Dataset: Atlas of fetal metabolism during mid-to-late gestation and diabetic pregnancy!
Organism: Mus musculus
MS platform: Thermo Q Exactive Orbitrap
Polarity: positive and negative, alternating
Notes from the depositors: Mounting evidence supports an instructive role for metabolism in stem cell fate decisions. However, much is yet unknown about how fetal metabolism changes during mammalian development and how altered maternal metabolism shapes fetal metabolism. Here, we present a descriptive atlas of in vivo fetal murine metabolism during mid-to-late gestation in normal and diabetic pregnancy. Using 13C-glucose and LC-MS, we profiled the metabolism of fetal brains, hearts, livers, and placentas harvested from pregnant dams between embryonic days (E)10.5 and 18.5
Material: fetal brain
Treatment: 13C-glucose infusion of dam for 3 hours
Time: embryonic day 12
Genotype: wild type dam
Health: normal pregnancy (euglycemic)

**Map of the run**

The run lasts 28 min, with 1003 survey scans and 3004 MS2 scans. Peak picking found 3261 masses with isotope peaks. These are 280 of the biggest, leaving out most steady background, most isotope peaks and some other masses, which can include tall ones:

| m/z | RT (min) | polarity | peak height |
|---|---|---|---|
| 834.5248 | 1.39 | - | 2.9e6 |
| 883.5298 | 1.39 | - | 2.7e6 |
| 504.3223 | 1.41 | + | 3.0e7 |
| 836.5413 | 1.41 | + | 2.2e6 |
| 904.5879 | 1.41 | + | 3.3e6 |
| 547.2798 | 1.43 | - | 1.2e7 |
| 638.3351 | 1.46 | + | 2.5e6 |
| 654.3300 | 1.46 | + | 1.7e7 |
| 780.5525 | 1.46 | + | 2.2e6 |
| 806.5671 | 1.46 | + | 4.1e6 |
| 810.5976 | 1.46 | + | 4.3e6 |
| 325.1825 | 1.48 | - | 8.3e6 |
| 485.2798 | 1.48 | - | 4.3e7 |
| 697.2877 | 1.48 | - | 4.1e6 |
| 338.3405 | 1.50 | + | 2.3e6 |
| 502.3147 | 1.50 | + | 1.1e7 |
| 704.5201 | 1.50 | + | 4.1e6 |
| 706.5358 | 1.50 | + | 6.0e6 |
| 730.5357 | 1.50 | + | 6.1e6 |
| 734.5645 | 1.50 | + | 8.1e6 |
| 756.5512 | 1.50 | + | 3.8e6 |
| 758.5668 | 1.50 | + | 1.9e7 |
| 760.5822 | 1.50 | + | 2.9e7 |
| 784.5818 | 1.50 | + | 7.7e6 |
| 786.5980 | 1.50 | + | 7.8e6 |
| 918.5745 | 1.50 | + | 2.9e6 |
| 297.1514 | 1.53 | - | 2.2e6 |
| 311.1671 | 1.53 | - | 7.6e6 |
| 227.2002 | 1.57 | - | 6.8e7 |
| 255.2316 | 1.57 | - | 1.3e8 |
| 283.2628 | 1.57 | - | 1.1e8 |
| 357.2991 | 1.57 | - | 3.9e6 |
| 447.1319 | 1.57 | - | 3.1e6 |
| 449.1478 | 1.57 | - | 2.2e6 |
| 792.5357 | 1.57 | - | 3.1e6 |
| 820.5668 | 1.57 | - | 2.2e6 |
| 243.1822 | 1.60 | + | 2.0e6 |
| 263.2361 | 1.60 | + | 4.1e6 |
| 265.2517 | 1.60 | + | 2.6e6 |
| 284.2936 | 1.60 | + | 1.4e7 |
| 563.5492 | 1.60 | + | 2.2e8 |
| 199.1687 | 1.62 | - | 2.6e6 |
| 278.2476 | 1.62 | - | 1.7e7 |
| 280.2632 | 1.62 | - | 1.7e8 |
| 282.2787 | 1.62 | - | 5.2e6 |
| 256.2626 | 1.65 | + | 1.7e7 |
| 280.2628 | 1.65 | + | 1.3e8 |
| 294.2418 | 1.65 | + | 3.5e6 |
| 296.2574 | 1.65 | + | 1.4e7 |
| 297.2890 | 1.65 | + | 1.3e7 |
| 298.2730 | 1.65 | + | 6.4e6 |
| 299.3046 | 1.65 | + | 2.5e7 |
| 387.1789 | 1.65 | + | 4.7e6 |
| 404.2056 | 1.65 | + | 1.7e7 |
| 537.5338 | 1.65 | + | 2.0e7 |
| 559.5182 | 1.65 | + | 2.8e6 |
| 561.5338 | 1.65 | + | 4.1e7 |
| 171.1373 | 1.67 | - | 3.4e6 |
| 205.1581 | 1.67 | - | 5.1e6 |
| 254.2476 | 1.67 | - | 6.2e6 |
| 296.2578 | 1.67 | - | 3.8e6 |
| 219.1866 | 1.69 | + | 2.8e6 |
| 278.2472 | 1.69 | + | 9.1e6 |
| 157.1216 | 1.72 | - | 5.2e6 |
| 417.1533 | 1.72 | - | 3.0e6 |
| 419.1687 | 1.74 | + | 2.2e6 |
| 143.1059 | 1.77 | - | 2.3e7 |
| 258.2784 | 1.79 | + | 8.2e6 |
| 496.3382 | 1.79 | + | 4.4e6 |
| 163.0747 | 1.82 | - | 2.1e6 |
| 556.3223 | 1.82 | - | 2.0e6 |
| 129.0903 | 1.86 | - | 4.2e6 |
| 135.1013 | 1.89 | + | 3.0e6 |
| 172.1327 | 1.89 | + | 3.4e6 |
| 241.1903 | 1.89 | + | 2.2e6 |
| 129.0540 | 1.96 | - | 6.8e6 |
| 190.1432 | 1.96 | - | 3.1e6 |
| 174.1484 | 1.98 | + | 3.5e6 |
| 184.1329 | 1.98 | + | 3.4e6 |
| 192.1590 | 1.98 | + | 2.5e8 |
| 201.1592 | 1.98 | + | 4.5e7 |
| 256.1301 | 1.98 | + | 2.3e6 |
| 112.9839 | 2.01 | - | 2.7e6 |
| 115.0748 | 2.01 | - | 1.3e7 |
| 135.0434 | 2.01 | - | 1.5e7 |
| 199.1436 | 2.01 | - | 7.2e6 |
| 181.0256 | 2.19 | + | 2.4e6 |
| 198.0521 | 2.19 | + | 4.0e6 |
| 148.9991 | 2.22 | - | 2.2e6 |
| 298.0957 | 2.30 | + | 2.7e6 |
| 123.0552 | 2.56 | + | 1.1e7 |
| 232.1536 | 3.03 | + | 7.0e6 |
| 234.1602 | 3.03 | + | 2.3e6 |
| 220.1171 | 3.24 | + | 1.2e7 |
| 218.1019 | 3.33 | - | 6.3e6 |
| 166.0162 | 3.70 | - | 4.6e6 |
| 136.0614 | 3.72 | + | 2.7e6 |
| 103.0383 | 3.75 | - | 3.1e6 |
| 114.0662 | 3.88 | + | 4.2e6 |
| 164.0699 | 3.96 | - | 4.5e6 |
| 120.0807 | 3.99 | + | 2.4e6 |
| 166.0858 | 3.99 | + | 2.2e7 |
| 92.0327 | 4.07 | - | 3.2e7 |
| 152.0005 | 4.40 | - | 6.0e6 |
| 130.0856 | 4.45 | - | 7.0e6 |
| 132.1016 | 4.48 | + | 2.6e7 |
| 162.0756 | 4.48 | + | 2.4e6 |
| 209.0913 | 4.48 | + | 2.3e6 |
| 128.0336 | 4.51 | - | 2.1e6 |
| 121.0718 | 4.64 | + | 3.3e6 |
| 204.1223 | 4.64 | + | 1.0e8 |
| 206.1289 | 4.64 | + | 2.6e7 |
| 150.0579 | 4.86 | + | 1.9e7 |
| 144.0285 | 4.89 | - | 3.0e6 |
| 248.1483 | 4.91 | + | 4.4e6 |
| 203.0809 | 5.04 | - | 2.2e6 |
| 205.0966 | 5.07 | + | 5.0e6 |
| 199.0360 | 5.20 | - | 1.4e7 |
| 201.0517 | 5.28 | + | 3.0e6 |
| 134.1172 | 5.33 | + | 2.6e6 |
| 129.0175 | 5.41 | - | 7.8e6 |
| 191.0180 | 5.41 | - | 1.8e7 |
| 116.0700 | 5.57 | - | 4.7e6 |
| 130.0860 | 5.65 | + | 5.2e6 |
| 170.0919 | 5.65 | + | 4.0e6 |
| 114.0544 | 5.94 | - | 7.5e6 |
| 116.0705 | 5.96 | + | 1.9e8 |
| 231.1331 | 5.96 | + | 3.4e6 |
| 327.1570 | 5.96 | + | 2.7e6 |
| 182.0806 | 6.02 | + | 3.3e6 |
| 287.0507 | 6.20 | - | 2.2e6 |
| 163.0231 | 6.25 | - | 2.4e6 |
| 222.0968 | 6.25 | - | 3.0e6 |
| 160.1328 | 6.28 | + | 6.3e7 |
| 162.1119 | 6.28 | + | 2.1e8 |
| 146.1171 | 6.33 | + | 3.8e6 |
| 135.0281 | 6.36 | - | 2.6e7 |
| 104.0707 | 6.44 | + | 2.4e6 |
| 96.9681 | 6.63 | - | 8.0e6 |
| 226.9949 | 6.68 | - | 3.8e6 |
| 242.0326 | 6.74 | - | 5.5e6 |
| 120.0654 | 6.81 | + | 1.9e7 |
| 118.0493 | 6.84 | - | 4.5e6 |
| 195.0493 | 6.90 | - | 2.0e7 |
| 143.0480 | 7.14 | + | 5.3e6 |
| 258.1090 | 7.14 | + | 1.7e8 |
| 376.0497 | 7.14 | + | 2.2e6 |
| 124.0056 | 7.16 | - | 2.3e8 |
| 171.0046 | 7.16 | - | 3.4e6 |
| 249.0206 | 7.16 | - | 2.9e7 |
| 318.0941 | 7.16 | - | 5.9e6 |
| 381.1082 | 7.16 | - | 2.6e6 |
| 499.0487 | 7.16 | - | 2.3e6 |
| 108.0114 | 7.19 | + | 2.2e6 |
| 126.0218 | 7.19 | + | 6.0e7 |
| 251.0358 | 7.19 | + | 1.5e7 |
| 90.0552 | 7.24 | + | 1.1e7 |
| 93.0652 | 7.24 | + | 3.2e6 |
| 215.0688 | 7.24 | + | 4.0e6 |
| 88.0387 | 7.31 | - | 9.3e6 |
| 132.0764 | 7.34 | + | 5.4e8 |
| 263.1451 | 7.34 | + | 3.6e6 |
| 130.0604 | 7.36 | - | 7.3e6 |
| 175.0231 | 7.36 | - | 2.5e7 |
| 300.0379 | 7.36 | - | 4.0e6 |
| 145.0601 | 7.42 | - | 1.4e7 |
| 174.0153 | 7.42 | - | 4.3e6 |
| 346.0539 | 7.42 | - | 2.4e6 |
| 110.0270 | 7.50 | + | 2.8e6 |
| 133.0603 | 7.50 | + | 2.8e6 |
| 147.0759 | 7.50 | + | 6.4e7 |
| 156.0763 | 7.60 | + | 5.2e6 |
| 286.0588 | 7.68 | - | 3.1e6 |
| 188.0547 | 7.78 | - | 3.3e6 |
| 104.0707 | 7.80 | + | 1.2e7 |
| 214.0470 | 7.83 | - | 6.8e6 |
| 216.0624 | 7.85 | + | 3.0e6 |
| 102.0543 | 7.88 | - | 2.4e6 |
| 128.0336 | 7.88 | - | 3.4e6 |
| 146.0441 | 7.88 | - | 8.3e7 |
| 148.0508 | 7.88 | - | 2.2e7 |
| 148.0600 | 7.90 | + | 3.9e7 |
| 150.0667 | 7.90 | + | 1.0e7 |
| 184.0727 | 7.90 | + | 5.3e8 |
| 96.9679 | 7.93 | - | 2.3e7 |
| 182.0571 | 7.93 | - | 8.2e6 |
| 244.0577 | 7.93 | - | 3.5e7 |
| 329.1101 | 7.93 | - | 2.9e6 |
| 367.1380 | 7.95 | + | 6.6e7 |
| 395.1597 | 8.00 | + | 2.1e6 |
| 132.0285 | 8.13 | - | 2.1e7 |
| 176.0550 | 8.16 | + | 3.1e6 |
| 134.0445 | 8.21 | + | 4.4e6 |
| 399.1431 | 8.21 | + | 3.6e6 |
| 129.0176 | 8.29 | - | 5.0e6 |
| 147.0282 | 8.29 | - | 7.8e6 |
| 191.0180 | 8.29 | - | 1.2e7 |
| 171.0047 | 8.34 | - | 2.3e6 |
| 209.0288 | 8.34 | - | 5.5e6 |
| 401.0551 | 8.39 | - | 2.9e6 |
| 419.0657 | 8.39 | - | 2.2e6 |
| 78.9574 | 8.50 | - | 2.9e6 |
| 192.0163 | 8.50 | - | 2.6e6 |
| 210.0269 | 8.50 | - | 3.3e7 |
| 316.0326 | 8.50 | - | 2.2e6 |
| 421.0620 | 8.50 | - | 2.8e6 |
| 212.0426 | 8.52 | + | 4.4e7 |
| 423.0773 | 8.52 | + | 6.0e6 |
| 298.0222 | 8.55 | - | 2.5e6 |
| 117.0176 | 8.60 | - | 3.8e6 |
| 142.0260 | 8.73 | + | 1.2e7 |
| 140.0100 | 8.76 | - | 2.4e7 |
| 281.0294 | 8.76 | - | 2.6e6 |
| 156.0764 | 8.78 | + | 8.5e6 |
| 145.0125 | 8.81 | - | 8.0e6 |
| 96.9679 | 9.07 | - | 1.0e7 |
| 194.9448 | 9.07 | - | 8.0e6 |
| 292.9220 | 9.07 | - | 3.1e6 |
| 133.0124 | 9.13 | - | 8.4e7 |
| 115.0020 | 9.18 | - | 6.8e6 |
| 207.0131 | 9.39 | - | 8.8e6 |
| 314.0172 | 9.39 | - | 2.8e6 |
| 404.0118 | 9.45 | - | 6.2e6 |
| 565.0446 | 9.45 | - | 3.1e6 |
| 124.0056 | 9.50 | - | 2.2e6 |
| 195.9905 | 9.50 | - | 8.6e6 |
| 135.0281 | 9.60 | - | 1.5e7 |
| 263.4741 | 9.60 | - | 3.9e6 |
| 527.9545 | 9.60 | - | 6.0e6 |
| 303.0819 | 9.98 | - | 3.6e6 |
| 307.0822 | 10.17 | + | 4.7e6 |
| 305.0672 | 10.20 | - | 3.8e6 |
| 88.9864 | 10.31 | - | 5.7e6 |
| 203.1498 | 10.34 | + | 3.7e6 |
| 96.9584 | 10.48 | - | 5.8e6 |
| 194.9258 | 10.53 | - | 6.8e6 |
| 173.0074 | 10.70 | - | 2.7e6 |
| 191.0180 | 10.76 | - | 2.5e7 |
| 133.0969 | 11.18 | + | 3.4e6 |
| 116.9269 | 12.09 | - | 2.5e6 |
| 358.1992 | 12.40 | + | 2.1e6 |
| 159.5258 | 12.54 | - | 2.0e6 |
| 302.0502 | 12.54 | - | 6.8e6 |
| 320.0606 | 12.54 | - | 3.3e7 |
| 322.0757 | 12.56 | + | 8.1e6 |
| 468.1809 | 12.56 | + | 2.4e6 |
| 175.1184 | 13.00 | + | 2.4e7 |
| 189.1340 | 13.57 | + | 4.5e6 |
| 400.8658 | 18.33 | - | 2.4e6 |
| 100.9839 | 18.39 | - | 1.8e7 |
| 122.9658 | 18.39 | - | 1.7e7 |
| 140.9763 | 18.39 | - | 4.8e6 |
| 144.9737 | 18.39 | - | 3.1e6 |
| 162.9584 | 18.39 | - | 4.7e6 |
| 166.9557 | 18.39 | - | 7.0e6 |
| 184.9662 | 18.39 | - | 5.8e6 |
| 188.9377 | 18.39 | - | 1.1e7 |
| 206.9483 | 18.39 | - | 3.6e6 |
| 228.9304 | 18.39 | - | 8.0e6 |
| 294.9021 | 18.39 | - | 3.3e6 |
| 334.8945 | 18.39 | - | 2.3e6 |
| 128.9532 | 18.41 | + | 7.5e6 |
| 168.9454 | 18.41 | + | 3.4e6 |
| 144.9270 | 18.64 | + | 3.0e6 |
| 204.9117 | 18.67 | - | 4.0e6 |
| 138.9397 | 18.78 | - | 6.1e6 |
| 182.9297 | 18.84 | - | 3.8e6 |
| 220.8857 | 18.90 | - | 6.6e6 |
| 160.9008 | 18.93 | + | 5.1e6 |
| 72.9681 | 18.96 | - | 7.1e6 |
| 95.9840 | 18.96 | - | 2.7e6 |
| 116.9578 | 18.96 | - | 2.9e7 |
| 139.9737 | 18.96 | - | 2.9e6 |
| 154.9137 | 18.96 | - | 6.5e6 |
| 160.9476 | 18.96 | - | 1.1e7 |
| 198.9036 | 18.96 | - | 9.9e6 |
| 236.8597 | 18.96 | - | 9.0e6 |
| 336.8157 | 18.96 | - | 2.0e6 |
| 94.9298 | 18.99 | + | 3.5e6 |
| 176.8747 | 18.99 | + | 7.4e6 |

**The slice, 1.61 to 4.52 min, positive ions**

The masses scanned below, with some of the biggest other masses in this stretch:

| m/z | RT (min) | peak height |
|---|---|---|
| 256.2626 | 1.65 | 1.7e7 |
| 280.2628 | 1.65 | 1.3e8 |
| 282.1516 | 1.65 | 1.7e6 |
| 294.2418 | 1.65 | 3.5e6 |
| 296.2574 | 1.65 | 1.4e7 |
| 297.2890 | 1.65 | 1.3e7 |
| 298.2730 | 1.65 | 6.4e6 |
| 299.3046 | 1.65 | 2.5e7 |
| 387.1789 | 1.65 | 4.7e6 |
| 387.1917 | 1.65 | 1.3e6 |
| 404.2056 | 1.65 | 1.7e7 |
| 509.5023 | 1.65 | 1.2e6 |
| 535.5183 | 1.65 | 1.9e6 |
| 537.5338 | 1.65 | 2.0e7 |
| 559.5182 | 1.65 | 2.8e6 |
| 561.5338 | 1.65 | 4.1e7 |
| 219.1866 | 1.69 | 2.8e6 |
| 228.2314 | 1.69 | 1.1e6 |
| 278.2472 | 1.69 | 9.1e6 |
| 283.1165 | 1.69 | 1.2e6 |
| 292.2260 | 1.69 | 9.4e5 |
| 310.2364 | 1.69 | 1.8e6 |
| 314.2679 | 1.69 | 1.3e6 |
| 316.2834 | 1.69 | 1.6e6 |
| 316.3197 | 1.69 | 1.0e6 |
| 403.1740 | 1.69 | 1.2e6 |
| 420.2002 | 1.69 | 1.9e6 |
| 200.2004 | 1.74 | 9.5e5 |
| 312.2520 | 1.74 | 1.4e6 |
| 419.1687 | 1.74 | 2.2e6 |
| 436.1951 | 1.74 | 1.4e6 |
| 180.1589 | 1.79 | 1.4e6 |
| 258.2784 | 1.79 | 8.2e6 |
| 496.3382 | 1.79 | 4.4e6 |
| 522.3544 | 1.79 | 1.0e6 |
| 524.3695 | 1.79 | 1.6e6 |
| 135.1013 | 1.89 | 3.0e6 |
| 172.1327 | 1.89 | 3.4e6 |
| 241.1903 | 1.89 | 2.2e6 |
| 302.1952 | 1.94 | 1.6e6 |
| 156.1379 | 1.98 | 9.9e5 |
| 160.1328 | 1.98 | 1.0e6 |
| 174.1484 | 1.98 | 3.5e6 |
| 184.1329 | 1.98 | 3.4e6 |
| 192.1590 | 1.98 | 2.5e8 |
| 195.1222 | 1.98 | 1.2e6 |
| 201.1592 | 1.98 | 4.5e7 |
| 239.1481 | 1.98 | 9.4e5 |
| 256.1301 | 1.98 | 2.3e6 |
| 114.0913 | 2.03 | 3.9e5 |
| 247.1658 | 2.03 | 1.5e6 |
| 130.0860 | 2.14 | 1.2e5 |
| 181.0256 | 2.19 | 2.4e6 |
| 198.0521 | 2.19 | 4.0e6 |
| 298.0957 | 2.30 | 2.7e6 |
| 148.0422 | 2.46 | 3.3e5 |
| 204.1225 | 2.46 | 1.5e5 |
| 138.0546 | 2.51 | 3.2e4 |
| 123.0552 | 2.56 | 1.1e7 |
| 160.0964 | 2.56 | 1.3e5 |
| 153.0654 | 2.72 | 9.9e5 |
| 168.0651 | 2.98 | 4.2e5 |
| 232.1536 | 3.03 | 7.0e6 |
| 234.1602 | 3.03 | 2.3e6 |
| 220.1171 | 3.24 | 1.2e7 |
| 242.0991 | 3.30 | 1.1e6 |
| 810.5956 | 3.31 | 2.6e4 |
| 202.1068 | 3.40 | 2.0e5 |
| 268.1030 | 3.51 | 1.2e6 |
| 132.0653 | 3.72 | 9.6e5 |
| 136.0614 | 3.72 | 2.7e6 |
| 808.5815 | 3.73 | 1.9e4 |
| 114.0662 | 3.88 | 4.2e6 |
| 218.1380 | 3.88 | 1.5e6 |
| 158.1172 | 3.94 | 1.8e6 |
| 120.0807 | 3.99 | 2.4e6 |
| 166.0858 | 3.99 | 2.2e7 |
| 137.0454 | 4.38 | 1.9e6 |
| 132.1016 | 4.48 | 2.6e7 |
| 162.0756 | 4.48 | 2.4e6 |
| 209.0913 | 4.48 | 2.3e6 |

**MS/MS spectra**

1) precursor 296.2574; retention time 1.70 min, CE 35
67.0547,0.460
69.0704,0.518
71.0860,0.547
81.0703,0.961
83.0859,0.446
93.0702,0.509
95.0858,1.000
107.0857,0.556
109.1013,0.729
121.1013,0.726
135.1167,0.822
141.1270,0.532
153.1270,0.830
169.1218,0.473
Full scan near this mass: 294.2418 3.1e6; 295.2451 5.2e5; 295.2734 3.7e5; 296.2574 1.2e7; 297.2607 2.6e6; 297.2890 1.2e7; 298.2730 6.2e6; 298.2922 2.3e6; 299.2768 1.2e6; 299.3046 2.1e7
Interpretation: Ion formula C18H34NO2+; adduct and structure open.
Fragment ions:
- 169.1218 C10H17O2+ (loss of C8H17N)
- 153.1270 C10H17O+ (loss of C8H17NO)
- 141.1270 C9H17O+ (loss of C9H17NO)
- 135.1167 C10H15+ (loss of C8H19NO2)
- 121.1013 C9H13+ (loss of C9H21NO2)
- 109.1013 C8H13+ (loss of C10H21NO2)
- 107.0857 C8H11+ (loss of C10H23NO2)
- 95.0858 C7H11+
- 93.0702 C7H9+
- 83.0859 C6H11+
- 81.0703 C6H9+
- 71.0860 C5H11+
- 69.0704 C5H9+
- 67.0547 C5H7+

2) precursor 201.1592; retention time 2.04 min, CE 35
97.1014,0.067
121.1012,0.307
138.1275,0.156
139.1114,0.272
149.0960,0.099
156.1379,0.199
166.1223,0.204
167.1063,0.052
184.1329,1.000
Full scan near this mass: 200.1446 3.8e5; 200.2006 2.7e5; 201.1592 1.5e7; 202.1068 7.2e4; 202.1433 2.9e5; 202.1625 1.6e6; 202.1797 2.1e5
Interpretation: [M+H]+ of C10H20N2O2; best candidate, uncertain: decanediamide, NC(=O)CCCCCCCCC(N)=O. Likely class: Fatty Acyls.
Fragment ions:
- 184.1329 C10H18NO2+ (loss of NH3)
- 166.1223 C10H16NO+ (loss of H2O + NH3)
- 156.1379 C9H18NO+ (loss of CH3NO)
- 139.1114 C9H15O+ (loss of CH6N2O)
- 138.1275 C9H16N+ (loss of CH5NO2)
- 121.1012 C9H13+
- 97.1014 C7H13+ (loss of C3H8N2O2)
Chance of each structure for C10H20N2O2 [M+H]+:
- 0.63 decanediamide, NC(=O)CCCCCCCCC(N)=O
- 0.03 2-methylnonanediamide, CC(CCCCCCC(N)=O)C(N)=O
- 0.34 not listed

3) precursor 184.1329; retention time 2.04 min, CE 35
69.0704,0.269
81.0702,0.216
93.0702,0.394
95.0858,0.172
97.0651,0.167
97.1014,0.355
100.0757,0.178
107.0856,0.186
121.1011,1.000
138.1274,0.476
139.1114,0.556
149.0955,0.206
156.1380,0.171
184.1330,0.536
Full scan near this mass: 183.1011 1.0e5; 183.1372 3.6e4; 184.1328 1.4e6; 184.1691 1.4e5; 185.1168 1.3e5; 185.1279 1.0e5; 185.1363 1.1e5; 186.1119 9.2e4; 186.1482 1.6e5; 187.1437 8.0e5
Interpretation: Appears at about the same time as scan 2, and together they fit one molecule, C10H20N2O2, as [M+H]+ there and [M+H-NH3]+ here. The ion is then C10H18NO2+.
Fragment ions:
- 184.1330 C10H18NO2+ (precursor)
- 156.1380 C9H18NO+ (loss of CO)
- 149.0955 C10H13O+ (loss of H2O + NH3)
- 139.1114 C9H15O+ (loss of CH3NO)
- 138.1274 C9H16N+ (loss of CH2O2)
- 121.1011 C9H13+ (loss of CH5NO2)
- 107.0856 C8H11+ (loss of C2H7NO2)
- 100.0757 C5H10NO+ (loss of C5H8O)
- 97.1014 C7H13+ (loss of C3H5NO2)
- 97.0651 C6H9O+ (loss of C4H9NO)
- 95.0858 C7H11+ (loss of C3H7NO2)
- 93.0702 C7H9+ (loss of C3H9NO2)
- 81.0702 C6H9+ (loss of C4H9NO2)
- 69.0704 C5H9+ (loss of C5H9NO2)

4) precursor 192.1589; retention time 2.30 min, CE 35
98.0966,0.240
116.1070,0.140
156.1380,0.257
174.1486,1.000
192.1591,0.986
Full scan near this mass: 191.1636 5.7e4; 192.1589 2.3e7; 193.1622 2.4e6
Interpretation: [M+H]+ of Triisopropanolamine (C9H21NO3); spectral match. CC(O)CN(CC(C)O)CC(C)O No standard was run, so an isomer is possible.
Fragment ions:
- 192.1591 C9H22NO3+ (precursor)
- 174.1486 C9H20NO2+ (loss of H2O)
- 156.1380 C9H18NO+ (loss of 2 H2O)
- 116.1070 C6H14NO+ (loss of C3H8O2)
- 98.0966 C6H12N+

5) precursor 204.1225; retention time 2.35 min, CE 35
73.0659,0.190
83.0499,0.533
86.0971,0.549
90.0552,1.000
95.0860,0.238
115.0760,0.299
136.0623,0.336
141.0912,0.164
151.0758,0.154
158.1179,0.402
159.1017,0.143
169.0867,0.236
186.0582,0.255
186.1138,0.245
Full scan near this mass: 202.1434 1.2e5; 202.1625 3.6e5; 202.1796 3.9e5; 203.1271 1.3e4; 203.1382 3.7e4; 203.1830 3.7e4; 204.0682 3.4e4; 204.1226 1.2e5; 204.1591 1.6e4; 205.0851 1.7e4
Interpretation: Ion formula C9H18NO4+; adduct and structure open.
Fragment ions:
- 186.1138 C9H16NO3+ (loss of H2O)
- 169.0867 C9H13O3+ (loss of H2O + NH3)
- 159.1017 C8H15O3+ (loss of CH3NO)
- 158.1179 C8H16NO2+ (loss of CH2O2)
- 151.0758 C9H11O2+ (loss of 2 H2O + NH3)
- 141.0912 C8H13O2+ (loss of CH5NO2)
- 115.0760 C6H11O2+ (loss of C3H7NO2)
- 95.0860 C7H11+ (loss of C2H7NO4)
- 90.0552 C3H8NO2+ (loss of C6H10O2)
- 86.0971 C5H12N+ (loss of C4H6O4)
- 83.0499 C5H7O+ (loss of C4H11NO3)
- 73.0659 C4H9O+ (loss of C5H9NO3)

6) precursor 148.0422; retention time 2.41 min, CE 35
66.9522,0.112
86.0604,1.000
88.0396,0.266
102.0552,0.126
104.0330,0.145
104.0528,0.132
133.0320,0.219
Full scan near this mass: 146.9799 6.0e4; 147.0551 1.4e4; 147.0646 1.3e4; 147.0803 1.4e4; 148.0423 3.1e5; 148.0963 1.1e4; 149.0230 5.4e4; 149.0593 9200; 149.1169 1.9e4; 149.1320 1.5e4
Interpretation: Ion formula C5H10NO2S+; adduct and structure open.
Fragment ions:
- 104.0528 C4H10NS+ (loss of CO2)
- 102.0552 C4H8NO2+ (loss of CH2S)
- 88.0396 C3H6NO2+ (loss of C2H4S)
- 86.0604 C4H8NO+ (loss of CH2OS)

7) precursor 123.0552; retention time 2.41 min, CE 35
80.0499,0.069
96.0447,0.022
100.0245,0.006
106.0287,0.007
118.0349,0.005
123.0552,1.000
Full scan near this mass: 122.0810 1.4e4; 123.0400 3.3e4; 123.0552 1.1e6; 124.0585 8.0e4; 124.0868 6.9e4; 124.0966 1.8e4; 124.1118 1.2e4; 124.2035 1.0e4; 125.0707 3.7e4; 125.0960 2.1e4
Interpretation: Best structure, with high confidence: Nicotinamide, NC(=O)c1cccnc1 (C6H6N2O, [M+H]+). Likely class: Pyridines and derivatives.
Fragment ions:
- 123.0552 C6H7N2O+ (precursor)
- 106.0287 C6H4NO+ (loss of NH3)
- 96.0447 C5H6NO+ (loss of HCN)
- 80.0499 C5H6N+ (loss of HNCO)
Chance of each structure for C6H6N2O [M+H]+:
- 0.91 Nicotinamide, NC(=O)c1cccnc1
- 0.09 not listed

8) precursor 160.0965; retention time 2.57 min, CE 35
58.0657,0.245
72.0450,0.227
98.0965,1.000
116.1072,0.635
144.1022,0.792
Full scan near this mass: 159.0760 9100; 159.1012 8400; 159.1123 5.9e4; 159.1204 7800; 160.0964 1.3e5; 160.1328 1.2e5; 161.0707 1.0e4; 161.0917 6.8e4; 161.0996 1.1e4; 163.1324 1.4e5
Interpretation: Ion formula C7H14NO3+; adduct and structure open.
Fragment ions:
- 116.1072 C6H14NO+ (loss of CO2)
- 98.0965 C6H12N+ (loss of CH2O3)
- 72.0450 C3H6NO+ (loss of C4H8O2)
- 58.0657 C3H8N+ (loss of C4H6O3)

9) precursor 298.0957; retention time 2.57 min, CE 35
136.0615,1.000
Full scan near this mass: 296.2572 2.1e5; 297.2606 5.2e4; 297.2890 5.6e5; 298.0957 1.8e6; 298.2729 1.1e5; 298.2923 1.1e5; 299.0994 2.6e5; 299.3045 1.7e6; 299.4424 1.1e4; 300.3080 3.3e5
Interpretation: Neutral formula C11H15N5O3S ([M+H]+); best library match 5'-methylthioadenosine, SMILES CSCC1OC(n2cnc3c(N)ncnc32)C(O)C1O.
Fragment ions:
- 136.0615 C5H6N5+ protonated adenine

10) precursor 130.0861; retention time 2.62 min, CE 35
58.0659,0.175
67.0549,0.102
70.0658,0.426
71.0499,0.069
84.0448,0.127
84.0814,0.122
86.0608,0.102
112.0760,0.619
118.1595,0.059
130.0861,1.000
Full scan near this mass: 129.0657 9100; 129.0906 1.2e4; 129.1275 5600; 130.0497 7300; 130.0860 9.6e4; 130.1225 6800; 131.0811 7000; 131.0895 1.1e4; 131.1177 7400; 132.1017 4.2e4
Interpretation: C6H12NO2+; most likely C6H11NO2 as [M+H]+. No structure assigned.
Fragment ions:
- 130.0861 C6H12NO2+ (precursor)
- 112.0760 C6H10NO+ (loss of H2O)
- 86.0608 C4H8NO+ (loss of C2H4O)
- 84.0814 C5H10N+ (loss of CH2O2)
- 84.0448 C4H6NO+ (loss of C2H6O)
- 71.0499 C4H7O+ (loss of C2H5NO)
- 70.0658 C4H8N+ (loss of C2H4O2)
- 67.0549 C5H7+ (loss of CH5NO2)
- 58.0659 C3H8N+ (loss of C3H4O2)
Chance of each structure for C6H11NO2 [M+H]+:
- 0.06 3-iminohexanoic acid, CCCC(=N)CC(=O)O
- 0.04 5-iminohexanoic acid, CC(=N)CCCC(=O)O
- 0.04 O=C(O)CC1CCCN1
- 0.86 not listed

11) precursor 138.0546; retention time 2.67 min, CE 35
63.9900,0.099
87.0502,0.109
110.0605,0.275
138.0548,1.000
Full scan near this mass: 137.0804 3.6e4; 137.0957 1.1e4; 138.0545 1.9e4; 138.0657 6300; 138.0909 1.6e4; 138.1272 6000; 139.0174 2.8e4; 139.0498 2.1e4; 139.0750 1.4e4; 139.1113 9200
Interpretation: Ion formula C7H8NO2+; adduct and structure open.
Fragment ions:
- 138.0548 C7H8NO2+ (precursor)
- 110.0605 C6H8NO+ (loss of CO)

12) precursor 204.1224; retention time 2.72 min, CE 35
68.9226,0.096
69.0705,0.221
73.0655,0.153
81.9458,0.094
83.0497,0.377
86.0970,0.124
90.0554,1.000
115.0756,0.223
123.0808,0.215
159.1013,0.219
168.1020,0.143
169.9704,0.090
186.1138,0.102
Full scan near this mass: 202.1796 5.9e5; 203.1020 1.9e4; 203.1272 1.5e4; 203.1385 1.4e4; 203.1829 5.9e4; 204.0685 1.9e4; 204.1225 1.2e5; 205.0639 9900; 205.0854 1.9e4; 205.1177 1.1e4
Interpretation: Ion formula C9H18NO4+; adduct and structure open.
Fragment ions:
- 186.1138 C9H16NO3+ (loss of H2O)
- 168.1020 C9H14NO2+ (loss of 2 H2O)
- 159.1013 C8H15O3+ (loss of CH3NO)
- 123.0808 C8H11O+
- 115.0756 C6H11O2+ (loss of C3H7NO2)
- 90.0554 C3H8NO2+ (loss of C6H10O2)
- 86.0970 C5H12N+ (loss of C4H6O4)
- 83.0497 C5H7O+ (loss of C4H11NO3)
- 73.0655 C4H9O+ (loss of C5H9NO3)
- 69.0705 C5H9+ (loss of C4H9NO4)

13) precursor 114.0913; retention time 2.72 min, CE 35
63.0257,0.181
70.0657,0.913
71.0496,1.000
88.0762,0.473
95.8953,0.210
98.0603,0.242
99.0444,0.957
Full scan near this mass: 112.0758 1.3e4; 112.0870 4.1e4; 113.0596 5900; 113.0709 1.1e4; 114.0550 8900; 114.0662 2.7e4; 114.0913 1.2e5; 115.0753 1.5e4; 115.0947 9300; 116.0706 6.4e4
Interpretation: Ion formula C6H12NO+; adduct and structure open.
Fragment ions:
- 98.0603 C5H8NO+ (loss of CH4)
- 88.0762 C4H10NO+ (loss of C2H2)
- 71.0496 C4H7O+ (loss of C2H5N)
- 70.0657 C4H8N+ (loss of C2H4O)

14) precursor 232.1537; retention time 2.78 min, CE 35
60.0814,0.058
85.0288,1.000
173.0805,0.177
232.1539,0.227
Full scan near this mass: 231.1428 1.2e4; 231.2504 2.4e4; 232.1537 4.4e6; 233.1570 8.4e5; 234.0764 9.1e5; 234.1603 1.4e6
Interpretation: Lipid CAR 4:0 (C11H22NO4, [M]+), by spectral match. Branching and the place of the chain on the backbone are not determined.
Fragment ions:
- 232.1539 C11H22NO4+ (precursor)
- 173.0805 C8H13O4+ (loss of C3H9N)
- 85.0288 C4H5O2+ (loss of C7H17NO2)
- 60.0814 C3H10N+ (loss of C8H12O4)

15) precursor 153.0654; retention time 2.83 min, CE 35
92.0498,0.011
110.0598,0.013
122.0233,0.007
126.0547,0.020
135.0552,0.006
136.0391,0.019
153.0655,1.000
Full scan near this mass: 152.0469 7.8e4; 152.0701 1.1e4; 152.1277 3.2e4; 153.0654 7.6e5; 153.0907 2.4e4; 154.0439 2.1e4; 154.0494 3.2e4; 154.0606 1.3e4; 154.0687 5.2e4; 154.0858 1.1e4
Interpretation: Best structure, with high confidence: N1-Methyl-2-pyridone-5-carboxamide, Cn1cc(C(N)=O)ccc1=O (C7H8N2O2, [M+H]+). Likely class: Pyridines and derivatives.
Fragment ions:
- 153.0655 C7H9N2O2+ (precursor)
- 136.0391 C7H6NO2+ (loss of NH3)
- 135.0552 C7H7N2O+ (loss of H2O)
- 126.0547 C6H8NO2+ (loss of HCN)
- 122.0233 C6H4NO2+ (loss of CH5N)
- 110.0598 C6H8NO+ (loss of HNCO)
- 92.0498 C6H6N+ (loss of CH3NO2)
Chance of each structure for C7H8N2O2 [M+H]+:
- 0.93 N1-Methyl-2-pyridone-5-carboxamide, Cn1cc(C(N)=O)ccc1=O
- 0.07 not listed

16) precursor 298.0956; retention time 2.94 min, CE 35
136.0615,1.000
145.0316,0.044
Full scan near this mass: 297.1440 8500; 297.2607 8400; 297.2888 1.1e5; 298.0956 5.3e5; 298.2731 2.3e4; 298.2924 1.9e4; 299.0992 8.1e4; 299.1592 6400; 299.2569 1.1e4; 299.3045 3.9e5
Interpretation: 5'-methylthioadenosine, C11H15N5O3S, [M+H]+, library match (level 2). SMILES CSCC1OC(n2cnc3c(N)ncnc32)C(O)C1O. Compound class: Nucleosides, nucleotides, and analogues > 5-deoxyribonucleosides.
Fragment ions:
- 145.0316 C6H9O2S+ (loss of C5H7N5O)
- 136.0615 C5H6N5+ protonated adenine

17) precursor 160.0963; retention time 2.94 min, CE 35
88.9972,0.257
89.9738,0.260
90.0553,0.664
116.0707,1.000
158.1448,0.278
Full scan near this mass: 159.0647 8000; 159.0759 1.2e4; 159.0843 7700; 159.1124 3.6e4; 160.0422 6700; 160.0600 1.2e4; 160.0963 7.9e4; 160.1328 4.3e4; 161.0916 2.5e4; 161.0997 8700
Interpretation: Ion formula C7H14NO3+; adduct and structure open.
Fragment ions:
- 116.0707 C5H10NO2+ (loss of C2H4O)
- 90.0553 C3H8NO2+ (loss of C4H6O)

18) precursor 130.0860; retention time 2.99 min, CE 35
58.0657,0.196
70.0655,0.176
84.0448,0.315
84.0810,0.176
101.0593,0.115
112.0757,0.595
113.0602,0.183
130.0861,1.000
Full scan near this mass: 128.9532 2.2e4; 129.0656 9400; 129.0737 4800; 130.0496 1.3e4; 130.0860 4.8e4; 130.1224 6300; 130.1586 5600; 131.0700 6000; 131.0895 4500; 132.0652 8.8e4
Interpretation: C6H12NO2+; most likely C6H11NO2 as [M+H]+. No structure assigned.
Fragment ions:
- 130.0861 C6H12NO2+ (precursor)
- 113.0602 C6H9O2+ (loss of NH3)
- 112.0757 C6H10NO+ (loss of H2O)
- 101.0593 C5H9O2+ (loss of CH3N)
- 84.0810 C5H10N+ (loss of CH2O2)
- 84.0448 C4H6NO+ (loss of C2H6O)
- 70.0655 C4H8N+ (loss of C2H4O2)
- 58.0657 C3H8N+ (loss of C3H4O2)

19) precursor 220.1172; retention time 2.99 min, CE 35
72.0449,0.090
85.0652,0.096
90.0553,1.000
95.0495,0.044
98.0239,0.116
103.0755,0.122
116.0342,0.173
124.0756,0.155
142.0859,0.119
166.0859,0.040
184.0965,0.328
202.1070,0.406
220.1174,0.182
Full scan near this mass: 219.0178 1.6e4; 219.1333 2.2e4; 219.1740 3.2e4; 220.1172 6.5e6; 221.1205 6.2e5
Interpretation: [M+H]+, C9H17NO5, C(CNC(=O)C(O)C(C)(C)CO)C(=O)O, pantothenic acid [level 2] Isomers are not excluded.
Fragment ions:
- 220.1174 C9H18NO5+ (precursor)
- 202.1070 C9H16NO4+ (loss of H2O)
- 184.0965 C9H14NO3+ (loss of 2 H2O)
- 166.0859 C9H12NO2+ (loss of 3 H2O)
- 142.0859 C7H12NO2+ (loss of C2H6O3)
- 124.0756 C7H10NO+
- 116.0342 C4H6NO3+ (*C(=O)NCCC(=O)O)
- 103.0755 C5H11O2+ (*C(O)C(C)(C)CO)
- 98.0239 C4H4NO2+
- 95.0495 C6H7O+
- 90.0553 C3H8NO2+ (loss of C6H10O3)
- 85.0652 C5H9O+ (loss of C4H9NO4)
- 72.0449 C3H6NO+ (loss of C6H12O4)

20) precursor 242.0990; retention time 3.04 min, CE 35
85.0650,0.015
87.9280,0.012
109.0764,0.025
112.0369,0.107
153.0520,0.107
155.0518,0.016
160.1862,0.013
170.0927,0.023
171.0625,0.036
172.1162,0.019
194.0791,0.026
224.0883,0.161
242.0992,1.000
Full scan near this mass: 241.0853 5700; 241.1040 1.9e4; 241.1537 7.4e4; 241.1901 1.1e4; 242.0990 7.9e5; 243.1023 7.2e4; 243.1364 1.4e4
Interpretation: Comes out with scan 19, and the two masses fit one molecule, C9H17NO5, as [M+H]+ there and [M+Na]+ here. Neutral formula C9H17NO5 ([M+Na]+); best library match pantothenic acid, SMILES CC(C)(CO)C(O)C(=O)NCCC(=O)O. Stereochemistry is not determined.
Fragment ions:
- 242.0992 C9H17NNaO5+ (precursor)
- 224.0883 C9H15NNaO4+ (loss of H2O)
- 194.0791 C8H13NNaO3+ (loss of CH4O2)
- 171.0625 C6H12NaO4+ (loss of C3H5NO)
- 153.0520 C6H10NaO3+ (loss of C3H7NO2)
- 112.0369 C3H7NNaO2+ (loss of C6H10O3)

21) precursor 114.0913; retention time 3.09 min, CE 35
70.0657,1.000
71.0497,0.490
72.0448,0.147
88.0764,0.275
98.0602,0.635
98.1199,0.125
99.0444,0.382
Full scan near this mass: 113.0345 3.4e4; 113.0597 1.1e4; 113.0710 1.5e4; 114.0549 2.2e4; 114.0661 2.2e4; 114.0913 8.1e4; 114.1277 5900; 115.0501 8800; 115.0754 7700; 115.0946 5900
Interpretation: Ion formula C6H12NO+; adduct and structure open.
Fragment ions:
- 98.0602 C5H8NO+ (loss of CH4)
- 88.0764 C4H10NO+ (loss of C2H2)
- 72.0448 C3H6NO+ (loss of C3H6)
- 71.0497 C4H7O+ (loss of C2H5N)
- 70.0657 C4H8N+ (loss of C2H4O)

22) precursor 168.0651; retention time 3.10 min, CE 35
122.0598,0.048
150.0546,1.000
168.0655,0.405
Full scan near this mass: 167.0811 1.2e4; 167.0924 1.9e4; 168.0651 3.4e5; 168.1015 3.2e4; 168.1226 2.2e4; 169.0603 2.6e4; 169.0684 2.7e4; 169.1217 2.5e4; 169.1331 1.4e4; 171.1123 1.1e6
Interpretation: C8H10NO3+; most likely C8H9NO3 as [M+H]+. No structure assigned.
Fragment ions:
- 168.0655 C8H10NO3+ (precursor)
- 150.0546 C8H8NO2+ (loss of H2O)
- 122.0598 C7H8NO+ (loss of CH2O2)
Chance of each structure for C8H9NO3 [M+H]+:
- 0.15 Pyridoxal, Cc1ncc(CO)c(C=O)c1O
- 0.85 not listed

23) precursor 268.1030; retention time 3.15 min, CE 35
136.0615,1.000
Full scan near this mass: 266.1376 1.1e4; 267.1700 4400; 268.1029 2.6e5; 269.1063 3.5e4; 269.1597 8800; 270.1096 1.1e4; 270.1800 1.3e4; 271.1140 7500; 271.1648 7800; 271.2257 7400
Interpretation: Ion formula C10H14N5O4+; adduct and structure open.
Fragment ions:
- 136.0615 C5H6N5+ (loss of C5H8O4)
Chance of each structure for C10H13N5O4 [M+H]+:
- 0.27 Adenosine, Nc1ncnc2c1ncn2C1OC(CO)C(O)C1O
- 0.04 2-(hydroxymethyl)-5-(2-imino-1H-purin-9-yl)oxolane-3,4-diol, N=c1nc2c(c[nH]1)ncn2C1OC(CO)C(O)C1O
- 0.69 not listed

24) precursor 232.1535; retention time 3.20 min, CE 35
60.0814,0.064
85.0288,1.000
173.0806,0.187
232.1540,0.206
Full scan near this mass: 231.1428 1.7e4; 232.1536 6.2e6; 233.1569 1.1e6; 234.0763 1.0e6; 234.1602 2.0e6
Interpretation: C11H22NO4, seen as [M]+: CAR 4:0.
Fragment ions:
- 232.1540 C11H22NO4+ (precursor)
- 173.0806 C8H13O4+ (loss of C3H9N)
- 85.0288 C4H5O2+ (loss of C7H17NO2)
- 60.0814 C3H10N+ (loss of C8H12O4)

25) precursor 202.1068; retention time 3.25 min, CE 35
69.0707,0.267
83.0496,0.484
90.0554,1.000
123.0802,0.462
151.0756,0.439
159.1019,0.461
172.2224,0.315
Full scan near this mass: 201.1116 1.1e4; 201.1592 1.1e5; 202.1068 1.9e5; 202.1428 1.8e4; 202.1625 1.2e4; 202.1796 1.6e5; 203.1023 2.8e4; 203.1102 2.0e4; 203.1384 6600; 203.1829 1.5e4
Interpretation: Ion formula C9H16NO4+; adduct and structure open.
Fragment ions:
- 159.1019 C8H15O3+ (loss of HNCO)
- 123.0802 C8H11O+ (loss of CH5NO3)
- 90.0554 C3H8NO2+ (loss of C6H8O2)
- 83.0496 C5H7O+ (loss of C4H9NO3)
- 69.0707 C5H9+ (loss of C4H7NO4)

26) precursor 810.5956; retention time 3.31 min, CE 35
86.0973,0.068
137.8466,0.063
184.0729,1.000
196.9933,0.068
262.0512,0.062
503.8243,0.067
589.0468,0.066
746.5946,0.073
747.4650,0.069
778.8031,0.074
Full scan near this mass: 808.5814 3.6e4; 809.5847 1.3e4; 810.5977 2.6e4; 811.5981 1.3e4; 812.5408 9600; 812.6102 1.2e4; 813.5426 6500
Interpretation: Level 3: PC 38:4 | C46H84NO8P | [M+H]+.
Fragment ions:
- 184.0729 C5H15NO4P+
- 86.0973 C5H12N+

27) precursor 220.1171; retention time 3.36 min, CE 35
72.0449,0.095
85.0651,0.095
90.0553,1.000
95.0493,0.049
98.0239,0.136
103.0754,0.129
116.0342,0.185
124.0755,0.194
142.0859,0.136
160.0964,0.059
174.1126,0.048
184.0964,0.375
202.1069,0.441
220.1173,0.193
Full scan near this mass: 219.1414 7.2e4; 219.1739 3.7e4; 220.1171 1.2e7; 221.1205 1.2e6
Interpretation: Neutral formula C9H17NO5 ([M+H]+); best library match pantothenic acid, SMILES CC(C)(CO)C(O)C(=O)NCCC(=O)O.
Fragment ions:
- 220.1173 C9H18NO5+ (precursor)
- 202.1069 C9H16NO4+ (loss of H2O)
- 184.0964 C9H14NO3+ (loss of 2 H2O)
- 174.1126 C8H16NO3+ (loss of CH2O2)
- 160.0964 C7H14NO3+ (*CNC(=O)C(O)C(C)(C)CO)
- 142.0859 C7H12NO2+ (loss of C2H6O3)
- 124.0755 C7H10NO+
- 116.0342 C4H6NO3+ (*C(=O)NCCC(=O)O)
- 103.0754 C5H11O2+ (*C(O)C(C)(C)CO)
- 98.0239 C4H4NO2+
- 95.0493 C6H7O+
- 90.0553 C3H8NO2+ (loss of C6H10O3)
- 85.0651 C5H9O+ (loss of C4H9NO4)
- 72.0449 C3H6NO+ (loss of C6H12O4)

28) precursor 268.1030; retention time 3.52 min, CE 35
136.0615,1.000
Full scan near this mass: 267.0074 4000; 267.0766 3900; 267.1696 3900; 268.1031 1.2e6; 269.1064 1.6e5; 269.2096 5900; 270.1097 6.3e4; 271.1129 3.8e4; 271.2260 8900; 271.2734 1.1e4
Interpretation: Ion formula C10H14N5O4+; adduct and structure open.
Fragment ions:
- 136.0615 C5H6N5+ (loss of C5H8O4)
Chance of each structure for C10H13N5O4 [M+H]+:
- 0.27 Adenosine, Nc1ncnc2c1ncn2C1OC(CO)C(O)C1O
- 0.04 2-(hydroxymethyl)-5-(2-imino-1H-purin-9-yl)oxolane-3,4-diol, N=c1nc2c(c[nH]1)ncn2C1OC(CO)C(O)C1O
- 0.69 not listed

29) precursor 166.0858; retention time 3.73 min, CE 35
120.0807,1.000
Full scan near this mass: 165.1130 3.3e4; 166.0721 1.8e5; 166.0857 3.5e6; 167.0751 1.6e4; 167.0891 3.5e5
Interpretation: Best structure, with high confidence: Phenylalanine, NC(Cc1ccccc1)C(=O)O (C9H11NO2, [M+H]+). Likely class: Carboxylic acids and derivatives.
Fragment ions:
- 120.0807 C8H10N+ phenylalanine immonium
Chance of each structure for C9H11NO2 [M+H]+:
- 0.94 Phenylalanine, NC(Cc1ccccc1)C(=O)O
- 0.06 not listed

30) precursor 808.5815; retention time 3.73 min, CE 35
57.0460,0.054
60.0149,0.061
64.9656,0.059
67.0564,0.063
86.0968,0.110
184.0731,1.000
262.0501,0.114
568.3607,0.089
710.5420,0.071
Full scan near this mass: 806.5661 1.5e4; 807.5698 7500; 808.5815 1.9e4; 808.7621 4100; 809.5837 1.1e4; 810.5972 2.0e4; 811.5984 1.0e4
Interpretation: [M+H]+ of PC 38:5, C46H82NO8P (rule-based lipid annotation). Sum composition; the individual chains are not resolved.
Fragment ions:
- 184.0731 C5H15NO4P+
- 86.0968 C5H12N+

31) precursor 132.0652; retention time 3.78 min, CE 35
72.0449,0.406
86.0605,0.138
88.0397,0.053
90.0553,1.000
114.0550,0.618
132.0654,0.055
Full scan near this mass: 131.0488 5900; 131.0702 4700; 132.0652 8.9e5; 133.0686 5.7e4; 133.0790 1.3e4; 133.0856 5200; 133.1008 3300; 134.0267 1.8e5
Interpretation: C5H10NO3+; most likely C5H9NO3 as [M+H]+. No structure assigned. Likely class: Carboxylic acids and derivatives.
Fragment ions:
- 132.0654 C5H10NO3+ (precursor)
- 114.0550 C5H8NO2+ (loss of H2O)
- 90.0553 C3H8NO2+ (loss of C2H2O)
- 88.0397 C3H6NO2+ (loss of C2H4O)
- 86.0605 C4H8NO+ (loss of CH2O2)
- 72.0449 C3H6NO+ (loss of C2H4O2)
Chance of each structure for C5H9NO3 [M+H]+:
- 0.43 N-Acetyl-beta-alanine, CC(=O)NCCC(=O)O
- 0.14 N-acetylalanine, CC(=O)NC(C)C(=O)O
- 0.43 not listed

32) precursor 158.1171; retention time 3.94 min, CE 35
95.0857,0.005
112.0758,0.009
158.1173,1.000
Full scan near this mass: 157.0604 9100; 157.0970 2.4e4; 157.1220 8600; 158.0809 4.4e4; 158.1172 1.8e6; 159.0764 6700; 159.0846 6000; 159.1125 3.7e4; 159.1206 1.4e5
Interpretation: C8H16NO2+; most likely C8H15NO2 as [M+H]+. No structure assigned.
Fragment ions:
- 158.1173 C8H16NO2+ (precursor)
- 112.0758 C6H10NO+ (loss of C2H6O)
- 95.0857 C7H11+ (loss of CH5NO2)
Chance of each structure for C8H15NO2 [M+H]+:
- 0.07 tranexamic acid, NCC1CCC(C(=O)O)CC1
- 0.03 7-methylazepane-2-carboxylic acid, CC1CCCCC(C(=O)O)N1
- 0.90 not listed

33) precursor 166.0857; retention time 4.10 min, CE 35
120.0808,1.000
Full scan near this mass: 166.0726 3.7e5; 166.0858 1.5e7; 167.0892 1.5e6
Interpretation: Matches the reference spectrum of Phenylalanine. Formula C9H11NO2, ion [M+H]+, structure c1cccc(CC(N)C(=O)O)c1. A positional isomer or stereoisomer could give the same spectrum.
Fragment ions:
- 120.0808 C8H10N+ (loss of CH2O2)

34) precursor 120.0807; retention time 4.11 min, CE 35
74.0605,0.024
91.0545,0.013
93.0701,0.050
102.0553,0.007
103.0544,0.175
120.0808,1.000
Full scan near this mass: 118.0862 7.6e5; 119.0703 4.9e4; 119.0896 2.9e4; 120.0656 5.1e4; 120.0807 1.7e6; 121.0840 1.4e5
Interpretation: This mass peaks at the same time as that of scan 29, which has this ion among its fragments, so it may be a piece formed before the scan. Going by this scan only: Ion formula C8H10N+; adduct and structure open. Possibly formed in the source.
Fragment ions:
- 120.0808 C8H10N+ (precursor)
- 103.0544 C8H7+ (loss of NH3)
- 93.0701 C7H9+ (loss of HCN)
- 91.0545 C7H7+ (loss of CH3N)

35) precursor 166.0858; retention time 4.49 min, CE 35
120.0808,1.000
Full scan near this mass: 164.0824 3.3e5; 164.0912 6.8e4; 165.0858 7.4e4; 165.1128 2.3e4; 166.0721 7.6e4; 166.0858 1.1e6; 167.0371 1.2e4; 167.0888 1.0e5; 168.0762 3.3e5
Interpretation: Best structure, with high confidence: Phenylalanine, NC(Cc1ccccc1)C(=O)O (C9H11NO2, [M+H]+). Likely class: Carboxylic acids and derivatives.
Fragment ions:
- 120.0808 C8H10N+ phenylalanine immonium
Chance of each structure for C9H11NO2 [M+H]+:
- 0.94 Phenylalanine, NC(Cc1ccccc1)C(=O)O
- 0.06 not listed

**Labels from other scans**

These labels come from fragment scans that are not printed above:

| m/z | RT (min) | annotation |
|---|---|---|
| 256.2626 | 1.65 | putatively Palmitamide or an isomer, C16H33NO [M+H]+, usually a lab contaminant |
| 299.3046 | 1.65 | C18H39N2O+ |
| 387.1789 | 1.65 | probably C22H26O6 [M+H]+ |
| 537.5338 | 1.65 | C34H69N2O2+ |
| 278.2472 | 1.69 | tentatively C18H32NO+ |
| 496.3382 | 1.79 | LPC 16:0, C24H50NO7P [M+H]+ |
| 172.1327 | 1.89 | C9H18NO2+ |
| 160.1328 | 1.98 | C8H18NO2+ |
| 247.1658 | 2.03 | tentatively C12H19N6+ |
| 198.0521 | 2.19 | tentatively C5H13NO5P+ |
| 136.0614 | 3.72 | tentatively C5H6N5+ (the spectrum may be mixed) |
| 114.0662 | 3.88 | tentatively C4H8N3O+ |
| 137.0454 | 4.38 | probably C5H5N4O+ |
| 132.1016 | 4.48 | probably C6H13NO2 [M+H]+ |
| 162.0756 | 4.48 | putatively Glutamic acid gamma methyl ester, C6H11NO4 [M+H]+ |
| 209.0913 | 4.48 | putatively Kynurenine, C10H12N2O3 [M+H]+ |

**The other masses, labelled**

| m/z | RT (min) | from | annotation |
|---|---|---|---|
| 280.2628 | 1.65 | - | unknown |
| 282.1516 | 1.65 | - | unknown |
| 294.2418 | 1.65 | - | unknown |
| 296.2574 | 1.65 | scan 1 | C18H34NO2+ |
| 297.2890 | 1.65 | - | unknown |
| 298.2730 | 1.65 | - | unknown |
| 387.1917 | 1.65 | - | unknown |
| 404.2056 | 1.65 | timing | probably [M+NH4]+ of the molecule that gives 387.1789 (C22H26O6) |
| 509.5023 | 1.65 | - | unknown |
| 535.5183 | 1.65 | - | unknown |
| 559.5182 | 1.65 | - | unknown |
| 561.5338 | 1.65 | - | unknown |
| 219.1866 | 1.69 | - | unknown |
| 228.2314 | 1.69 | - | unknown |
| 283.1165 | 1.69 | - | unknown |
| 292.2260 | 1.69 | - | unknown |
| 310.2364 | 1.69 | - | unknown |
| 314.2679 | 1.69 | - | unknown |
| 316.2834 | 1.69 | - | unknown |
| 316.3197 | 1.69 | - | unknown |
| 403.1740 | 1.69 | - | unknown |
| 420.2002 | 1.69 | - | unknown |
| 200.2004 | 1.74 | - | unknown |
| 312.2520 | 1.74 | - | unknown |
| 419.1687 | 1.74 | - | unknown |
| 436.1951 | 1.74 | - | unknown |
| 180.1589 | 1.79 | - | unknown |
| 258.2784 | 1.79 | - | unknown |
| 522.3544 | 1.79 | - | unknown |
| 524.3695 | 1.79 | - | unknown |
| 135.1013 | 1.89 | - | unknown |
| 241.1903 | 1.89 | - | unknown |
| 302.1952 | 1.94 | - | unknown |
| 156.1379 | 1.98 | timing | probably [M+H-2H2O]+ of the molecule that gives 192.1590 (putatively Triisopropanolamine), usually a lab contaminant |
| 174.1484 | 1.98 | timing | probably [M+H-H2O]+ of the molecule that gives 192.1590 (putatively Triisopropanolamine), usually a lab contaminant |
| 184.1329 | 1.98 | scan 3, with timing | probably [M+H-NH3]+ of the molecule that gives 201.1592 (tentatively decanediamide) |
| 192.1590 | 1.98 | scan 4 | putatively Triisopropanolamine, C9H21NO3 [M+H]+, usually a lab contaminant |
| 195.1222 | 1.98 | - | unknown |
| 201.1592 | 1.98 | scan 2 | tentatively decanediamide, C10H20N2O2 [M+H]+ |
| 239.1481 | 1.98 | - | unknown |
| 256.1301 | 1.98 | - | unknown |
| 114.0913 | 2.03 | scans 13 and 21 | C6H12NO+ |
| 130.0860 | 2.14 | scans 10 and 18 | probably C6H11NO2 [M+H]+ |
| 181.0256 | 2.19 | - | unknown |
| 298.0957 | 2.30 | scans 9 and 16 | putatively 5'-methylthioadenosine, C11H15N5O3S [M+H]+ |
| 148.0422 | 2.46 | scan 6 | C5H10NO2S+ |
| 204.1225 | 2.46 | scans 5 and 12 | C9H18NO4+ |
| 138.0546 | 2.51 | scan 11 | C7H8NO2+ |
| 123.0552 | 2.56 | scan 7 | Nicotinamide, C6H6N2O [M+H]+ |
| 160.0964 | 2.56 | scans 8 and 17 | C7H14NO3+ |
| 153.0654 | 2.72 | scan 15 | N1-Methyl-2-pyridone-5-carboxamide, C7H8N2O2 [M+H]+ |
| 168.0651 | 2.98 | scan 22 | probably C8H9NO3 [M+H]+ |
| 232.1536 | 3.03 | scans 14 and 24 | putatively CAR 4:0, C11H22NO4 [M]+ |
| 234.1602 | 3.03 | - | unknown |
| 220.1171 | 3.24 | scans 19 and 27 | putatively pantothenic acid, C9H17NO5 [M+H]+ |
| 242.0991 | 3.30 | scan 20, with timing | probably [M+Na]+ of the molecule that gives 220.1171 (putatively pantothenic acid) |
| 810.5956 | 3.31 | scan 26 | PC 38:4, C46H84NO8P [M+H]+ |
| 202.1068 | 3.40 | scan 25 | C9H16NO4+ |
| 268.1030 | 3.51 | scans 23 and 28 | C10H14N5O4+ |
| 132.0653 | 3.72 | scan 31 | probably C5H9NO3 [M+H]+ |
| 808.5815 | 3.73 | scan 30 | PC 38:5, C46H82NO8P [M+H]+ |
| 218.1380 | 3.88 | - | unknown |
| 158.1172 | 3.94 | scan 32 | probably C8H15NO2 [M+H]+ |
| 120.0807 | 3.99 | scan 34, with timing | C8H10N+, probably an in-source fragment of the molecule that gives 166.0858 (Phenylalanine) |
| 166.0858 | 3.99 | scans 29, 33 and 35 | Phenylalanine, C9H11NO2 [M+H]+ |

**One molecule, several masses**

- At 1.65 min, 2 masses probably come from one molecule, C22H26O6: 387.1789 [M+H]+ and 404.2056 [M+NH4]+.
- At 1.98 min, 3 masses probably come from one molecule, putatively Triisopropanolamine (C9H21NO3), usually a lab contaminant: 192.1590 [M+H]+, 174.1484 [M+H-H2O]+ and 156.1379 [M+H-2H2O]+.
- At 1.98 min, 2 masses probably come from one molecule, tentatively decanediamide (C10H20N2O2): 201.1592 [M+H]+ and 184.1329 [M+H-NH3]+.
- At 3.24 min, 2 masses probably come from one molecule, putatively pantothenic acid (C9H17NO5): 220.1171 [M+H]+ and 242.0991 [M+Na]+.
- At 3.99 min, 2 masses probably come from one molecule, Phenylalanine (C9H11NO2): 166.0858 [M+H]+ and 120.0807 fragment.